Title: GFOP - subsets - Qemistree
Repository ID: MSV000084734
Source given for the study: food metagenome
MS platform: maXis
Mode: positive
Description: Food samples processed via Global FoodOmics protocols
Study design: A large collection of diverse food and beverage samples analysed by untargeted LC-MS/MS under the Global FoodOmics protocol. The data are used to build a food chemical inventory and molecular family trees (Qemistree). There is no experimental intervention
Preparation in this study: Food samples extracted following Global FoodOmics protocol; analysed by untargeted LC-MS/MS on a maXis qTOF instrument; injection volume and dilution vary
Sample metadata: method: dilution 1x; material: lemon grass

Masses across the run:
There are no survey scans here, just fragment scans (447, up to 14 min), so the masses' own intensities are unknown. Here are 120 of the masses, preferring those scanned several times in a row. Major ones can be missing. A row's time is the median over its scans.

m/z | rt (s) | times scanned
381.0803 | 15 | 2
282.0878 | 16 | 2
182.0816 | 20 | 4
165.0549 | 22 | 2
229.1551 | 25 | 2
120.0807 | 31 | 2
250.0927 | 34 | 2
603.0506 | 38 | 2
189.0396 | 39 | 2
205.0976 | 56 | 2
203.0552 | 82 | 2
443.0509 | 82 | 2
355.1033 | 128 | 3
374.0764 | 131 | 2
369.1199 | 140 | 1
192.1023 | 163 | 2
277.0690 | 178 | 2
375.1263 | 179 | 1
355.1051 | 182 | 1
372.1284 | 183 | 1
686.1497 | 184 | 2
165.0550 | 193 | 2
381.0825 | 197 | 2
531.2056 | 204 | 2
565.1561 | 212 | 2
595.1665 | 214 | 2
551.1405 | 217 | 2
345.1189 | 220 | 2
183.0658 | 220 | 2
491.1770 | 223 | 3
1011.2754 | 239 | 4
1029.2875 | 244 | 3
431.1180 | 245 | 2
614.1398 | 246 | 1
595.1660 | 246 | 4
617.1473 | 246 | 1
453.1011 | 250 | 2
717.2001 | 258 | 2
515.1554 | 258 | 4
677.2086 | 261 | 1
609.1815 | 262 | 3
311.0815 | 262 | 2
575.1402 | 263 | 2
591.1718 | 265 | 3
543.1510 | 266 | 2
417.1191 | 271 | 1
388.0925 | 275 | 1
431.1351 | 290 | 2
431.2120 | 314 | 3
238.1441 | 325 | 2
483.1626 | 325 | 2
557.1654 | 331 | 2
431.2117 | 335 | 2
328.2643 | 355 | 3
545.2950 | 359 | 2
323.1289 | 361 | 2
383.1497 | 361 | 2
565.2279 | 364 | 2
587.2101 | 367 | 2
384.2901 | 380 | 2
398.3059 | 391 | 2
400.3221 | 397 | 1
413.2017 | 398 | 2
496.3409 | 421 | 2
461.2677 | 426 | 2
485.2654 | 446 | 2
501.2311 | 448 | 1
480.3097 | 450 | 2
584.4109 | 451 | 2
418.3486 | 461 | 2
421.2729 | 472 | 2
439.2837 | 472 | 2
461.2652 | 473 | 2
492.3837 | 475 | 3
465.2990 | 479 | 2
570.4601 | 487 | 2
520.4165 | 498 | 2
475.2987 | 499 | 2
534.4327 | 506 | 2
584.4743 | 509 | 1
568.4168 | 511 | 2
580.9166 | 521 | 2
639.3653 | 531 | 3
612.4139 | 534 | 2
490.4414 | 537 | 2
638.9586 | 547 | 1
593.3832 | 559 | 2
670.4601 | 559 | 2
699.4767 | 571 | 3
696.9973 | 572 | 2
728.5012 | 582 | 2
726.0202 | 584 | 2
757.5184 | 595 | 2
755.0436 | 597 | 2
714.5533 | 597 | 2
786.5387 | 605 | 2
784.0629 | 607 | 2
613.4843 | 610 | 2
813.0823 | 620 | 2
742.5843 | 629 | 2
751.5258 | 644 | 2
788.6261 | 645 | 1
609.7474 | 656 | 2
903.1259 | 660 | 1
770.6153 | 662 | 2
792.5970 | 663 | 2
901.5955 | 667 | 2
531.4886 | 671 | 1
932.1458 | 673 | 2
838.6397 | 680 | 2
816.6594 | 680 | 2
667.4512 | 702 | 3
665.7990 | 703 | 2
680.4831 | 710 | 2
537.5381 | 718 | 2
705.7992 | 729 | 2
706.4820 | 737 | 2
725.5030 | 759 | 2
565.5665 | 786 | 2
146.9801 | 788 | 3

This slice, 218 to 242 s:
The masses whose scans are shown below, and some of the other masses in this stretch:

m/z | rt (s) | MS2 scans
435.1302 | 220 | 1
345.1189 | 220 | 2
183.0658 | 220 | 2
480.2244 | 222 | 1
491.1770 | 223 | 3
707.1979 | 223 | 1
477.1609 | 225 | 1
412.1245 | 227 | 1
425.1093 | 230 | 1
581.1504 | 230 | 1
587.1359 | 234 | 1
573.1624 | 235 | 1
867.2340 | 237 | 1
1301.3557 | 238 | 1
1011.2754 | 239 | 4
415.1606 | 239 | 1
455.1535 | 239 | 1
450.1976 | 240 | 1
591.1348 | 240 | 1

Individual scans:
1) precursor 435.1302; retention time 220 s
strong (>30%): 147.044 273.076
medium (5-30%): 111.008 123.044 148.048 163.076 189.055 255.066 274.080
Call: C21H23O10+; most likely C21H22O10 as [M+H]+. No structure assigned. Estimated probability 0.86.
Fragment ions: 273.076: C15H13O5+ | 255.066: C15H11O4+ | 189.055: C11H9O3+ | 163.076: C10H11O2+ | 147.044: C9H7O2+ | 123.044: C7H7O2+ | 111.008: C5H3O3+

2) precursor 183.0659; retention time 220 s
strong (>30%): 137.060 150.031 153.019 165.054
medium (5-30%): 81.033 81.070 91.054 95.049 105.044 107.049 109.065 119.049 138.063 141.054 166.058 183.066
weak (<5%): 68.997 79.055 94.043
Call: The ion is C9H11O4+. Estimated probability 1.00.
Fragment ions: 183.066: C9H11O4+ precursor | 165.054: C9H9O3+ (loss of H2O) | 150.031: C8H6O3+• | 141.054: C7H9O3+ (loss of C2H2O) | 137.060: C8H9O2+ (loss of CH2O2) | 119.049: C8H7O+ (loss of CH2O2 + H2O) | 109.065: C7H9O+ (loss of C2H2O3) | 107.049: C7H7O+ (loss of C2H4O3) | 95.049: C6H7O+ (loss of C3H4O3) | 91.054: C7H7+ (loss of C2H4O4) | 81.070: C6H9+ | 81.033: C5H5O+ | 68.997: C3HO2+

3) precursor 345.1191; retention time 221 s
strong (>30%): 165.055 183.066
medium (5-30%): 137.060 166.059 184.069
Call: [M+H]+ of C15H20O9; a weak lead is Annphenone, COc1cc(OC2OC(CO)C(O)C(O)C2O)cc(O)c1C(C)=O or something close to it. Estimated probability 0.52.
Possible structures for C15H20O9 [M+H]+ (probability): Annphenone, COc1cc(OC2OC(CO)C(O)C(O)C2O)cc(O)c1C(C)=O: 0.16 | pleoside, COc1cc(O)c(C(C)=O)c(OC2OC(CO)C(O)C(O)C2O)c1: 0.10 | none of these: 0.74
Fragment ions: 183.066: C9H11O4+ | 165.055: C9H9O3+ | 137.060: C8H9O2+

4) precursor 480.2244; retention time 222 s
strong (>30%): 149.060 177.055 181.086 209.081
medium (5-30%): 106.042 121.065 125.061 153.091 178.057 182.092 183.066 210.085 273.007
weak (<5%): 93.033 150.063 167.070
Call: C24H34NO9+; most likely C24H30O9 as [M+NH4]+. No structure assigned. Estimated probability 0.95.
Fragment ions: 209.081: C11H13O4+ | 181.086: C10H13O3+ | 177.055: C10H9O3+ | 167.070: C9H11O3+ | 153.091: C9H13O2+ | 149.060: C9H9O2+ | 121.065: C8H9O+ | 93.033: C6H5O+

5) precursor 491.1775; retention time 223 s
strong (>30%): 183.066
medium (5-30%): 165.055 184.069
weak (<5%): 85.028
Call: C21H31O13+; most likely C21H30O13 as [M+H]+. No structure assigned. Estimated probability 0.96.
Possible structures for C21H30O13 [M+H]+ (probability): COc1cc(O)c(C(C)=O)c(OC2OC(COC3OC(C)C(O)C(O)C3O)C(O)C(O)C2O)c1: 0.06 | COc1cc(OC2OC(COC3OC(C)C(O)C(O)C3O)C(O)C(O)C2O)cc(O)c1C(C)=O: 0.05 | none of these: 0.89
Fragment ions: 183.066: C9H11O4+ | 165.055: C9H9O3+ | 85.028: C4H5O2+

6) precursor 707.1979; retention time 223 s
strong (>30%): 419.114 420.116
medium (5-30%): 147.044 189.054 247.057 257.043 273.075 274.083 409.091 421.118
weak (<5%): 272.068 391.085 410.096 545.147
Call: Ion formula probably C36H35O15+. Estimated probability 0.59.
Fragment ions: 545.147: C30H25O10+ | 419.114: C24H19O7+ | 409.091: C22H17O8+ | 391.085: C15H19O12+ | 273.075: C15H13O5+ | 189.054: C11H9O3+ | 147.044: C9H7O2+

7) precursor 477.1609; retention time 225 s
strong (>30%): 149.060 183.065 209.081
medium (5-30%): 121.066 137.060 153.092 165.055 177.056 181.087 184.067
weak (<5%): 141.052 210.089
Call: C20H29O13+; most likely C20H28O13 as [M+H]+. No structure assigned. Estimated probability 0.72.
Possible structures for C20H28O13 [M+H]+ (probability): COc1cc(OC2OC(CO)C(O)C(O)C2OC2OCC(O)(CO)C2O)cc(O)c1C(C)=O: 0.15 | COc1cc(OC2OC(COC3OC(CO)C(O)C3O)C(O)C(O)C2O)cc(O)c1C(C)=O: 0.03 | none of these: 0.82
Fragment ions: 209.081: C11H13O4+ | 183.065: C9H11O4+ | 181.087: C10H13O3+ | 165.055: C9H9O3+ | 149.060: C9H9O2+ | 137.060: C8H9O2+ | 121.066: C8H9O+

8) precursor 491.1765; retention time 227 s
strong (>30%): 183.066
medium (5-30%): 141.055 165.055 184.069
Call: C21H31O13+; most likely C21H30O13 as [M+H]+. No structure assigned. Estimated probability 0.96.
Possible structures for C21H30O13 [M+H]+ (probability): COc1cc(O)c(C(C)=O)c(OC2OC(COC3OC(C)C(O)C(O)C3O)C(O)C(O)C2O)c1: 0.06 | COc1cc(OC2OC(COC3OC(C)C(O)C(O)C3O)C(O)C(O)C2O)cc(O)c1C(C)=O: 0.05 | none of these: 0.89
Fragment ions: 183.066: C9H11O4+ | 165.055: C9H9O3+ | 141.055: C7H9O3+

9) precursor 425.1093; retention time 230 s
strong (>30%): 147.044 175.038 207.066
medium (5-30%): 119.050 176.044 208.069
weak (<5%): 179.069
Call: Ion formula probably C19H21O11+. Estimated probability 0.78.
Fragment ions: 207.066: C11H11O4+ | 179.069: C10H11O3+ | 147.044: C9H7O2+ | 119.050: C8H7O+

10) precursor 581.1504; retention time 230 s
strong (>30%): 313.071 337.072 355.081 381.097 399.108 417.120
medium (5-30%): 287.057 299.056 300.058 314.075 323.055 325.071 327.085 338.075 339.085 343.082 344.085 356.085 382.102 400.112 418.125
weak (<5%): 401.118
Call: The ion is C26H29O15+. Estimated probability 0.95.
Fragment ions: 417.120: C21H21O9+ | 399.108: C21H19O8+ | 381.097: C21H17O7+ | 355.081: C19H15O7+ | 343.082: C18H15O7+ | 339.085: C19H15O6+ | 337.072: C19H13O6+ | 327.085: C18H15O6+ | 325.071: C18H13O6+ | 323.055: C18H11O6+ | 313.071: C17H13O6+ | 299.056: C16H11O6+

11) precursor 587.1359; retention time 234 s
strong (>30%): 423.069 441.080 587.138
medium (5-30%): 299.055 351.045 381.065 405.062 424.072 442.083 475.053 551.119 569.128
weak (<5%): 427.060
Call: [M+Na]+ of C26H28O14; a weak lead is 6-C-[2-O-rhamnopyranosyl-(1''->2')]-xylopyranosylluteolin, CC1OC(OC2C(c3c(O)cc4oc(-c5ccc(O)c(O)c5)cc(=O)c4c3O)OCC(O)C2O)C(O)C(O)C1O or something close to it. Estimated probability 0.52.
Fragment ions: 587.138: C26H28NaO14+ precursor | 569.128: C26H26NaO13+ (loss of H2O) | 441.080: C20H18NaO10+ | 423.069: C20H16NaO9+ | 405.062: C13H18NaO13+ | 299.055: C16H11O6+

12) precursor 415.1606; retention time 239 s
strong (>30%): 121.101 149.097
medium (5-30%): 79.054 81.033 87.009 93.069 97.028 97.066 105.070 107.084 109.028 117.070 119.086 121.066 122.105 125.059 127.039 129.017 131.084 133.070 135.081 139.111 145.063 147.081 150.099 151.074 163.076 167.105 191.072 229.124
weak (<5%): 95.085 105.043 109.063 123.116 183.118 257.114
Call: The ion is C19H27O10+. Estimated probability 0.99.
Fragment ions: 163.076: C10H11O2+ | 149.097: C10H13O+ | 147.081: C10H11O+ | 139.111: C9H15O+ | 135.081: C9H11O+ | 127.039: C6H7O3+ | 125.059: C7H9O2+ | 123.116: C9H15+ | 121.101: C9H13+ | 121.066: C8H9O+ | 119.086: C9H11+ | 117.070: C9H9+ | 109.028: C6H5O2+ | 105.070: C8H9+ | 97.066: C6H9O+ | 97.028: C5H5O2+ | 95.085: C7H11+ | 81.033: C5H5O+ | 79.054: C6H7+

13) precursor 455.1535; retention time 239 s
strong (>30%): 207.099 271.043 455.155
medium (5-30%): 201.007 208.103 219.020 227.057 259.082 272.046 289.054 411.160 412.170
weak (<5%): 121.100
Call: C19H28NaO11+; most likely C19H28O11 as [M+Na]+. No structure assigned. Estimated probability 0.93.
Fragment ions: 455.155: C19H28NaO11+ precursor | 271.043: C9H12NaO8+ | 259.082: C11H15O7+ | 207.099: C10H16NaO3+ | 121.100: C9H13+

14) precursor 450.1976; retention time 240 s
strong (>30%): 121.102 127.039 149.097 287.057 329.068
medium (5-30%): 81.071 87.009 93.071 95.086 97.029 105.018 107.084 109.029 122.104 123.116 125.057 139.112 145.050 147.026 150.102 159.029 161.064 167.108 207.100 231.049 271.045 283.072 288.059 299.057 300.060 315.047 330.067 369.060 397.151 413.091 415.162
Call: Elutes with scan 13, and together they fit one molecule, C19H28O11, as [M+Na]+ there and [M+NH4]+ here. So this ion is probably C19H32NO11+.
Fragment ions: 397.151: C19H25O9+ (loss of 2 H2O + NH3) | 231.049: C9H11O7+ | 167.108: C10H15O2+ | 159.029: C6H7O5+ | 149.097: C10H13O+ | 145.050: C6H9O4+ | 139.112: C9H15O+ | 127.039: C6H7O3+ | 123.116: C9H15+ | 121.102: C9H13+ | 109.029: C6H5O2+ | 105.018: C3H5O4+ | 97.029: C5H5O2+ | 95.086: C7H11+ | 87.009: C3H3O3+

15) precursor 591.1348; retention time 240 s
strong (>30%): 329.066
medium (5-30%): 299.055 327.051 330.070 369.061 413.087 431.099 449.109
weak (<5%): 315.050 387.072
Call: Ion formula probably C27H27O15+. Estimated probability 0.76.
Fragment ions: 449.109: C21H21O11+ | 431.099: C21H19O10+ | 413.087: C21H17O9+ | 387.072: C19H15O9+ | 369.061: C19H13O8+ | 329.066: C17H13O7+ | 327.051: C17H11O7+ | 315.050: C16H11O7+ | 299.055: C16H11O6+

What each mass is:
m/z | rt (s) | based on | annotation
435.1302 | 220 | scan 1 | probably C21H22O10 [M+H]+
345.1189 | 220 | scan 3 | tentatively Annphenone or an isomer, C15H20O9 [M+H]+
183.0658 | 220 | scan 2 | C9H11O4+
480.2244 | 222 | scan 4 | probably C24H30O9 [M+NH4]+
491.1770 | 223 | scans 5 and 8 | probably C21H30O13 [M+H]+
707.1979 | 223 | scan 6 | tentatively C36H35O15+
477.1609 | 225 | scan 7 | probably C20H28O13 [M+H]+
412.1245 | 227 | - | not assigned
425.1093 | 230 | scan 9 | tentatively C19H21O11+
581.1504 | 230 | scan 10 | C26H29O15+
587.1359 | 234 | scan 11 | tentatively 6-C-[2-O-rhamnopyranosyl-(1''->2')]-xylopyranosylluteolin or an isomer, C26H28O14 [M+Na]+
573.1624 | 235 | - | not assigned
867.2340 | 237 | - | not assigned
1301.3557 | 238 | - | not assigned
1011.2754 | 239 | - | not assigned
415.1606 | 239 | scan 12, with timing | probably [M+H-H2O]+ of the molecule that gives 450.1976 (C19H28O11)
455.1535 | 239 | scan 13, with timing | probably [M+Na]+ of the molecule that gives 450.1976 (C19H28O11)
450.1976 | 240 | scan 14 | probably C19H28O11 [M+NH4]+
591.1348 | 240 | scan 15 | tentatively C27H27O15+

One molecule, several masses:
- At 240 s, 3 masses probably come from one molecule, C19H28O11: 450.1976 [M+NH4]+, 455.1535 [M+Na]+ and 415.1606 [M+H-H2O]+.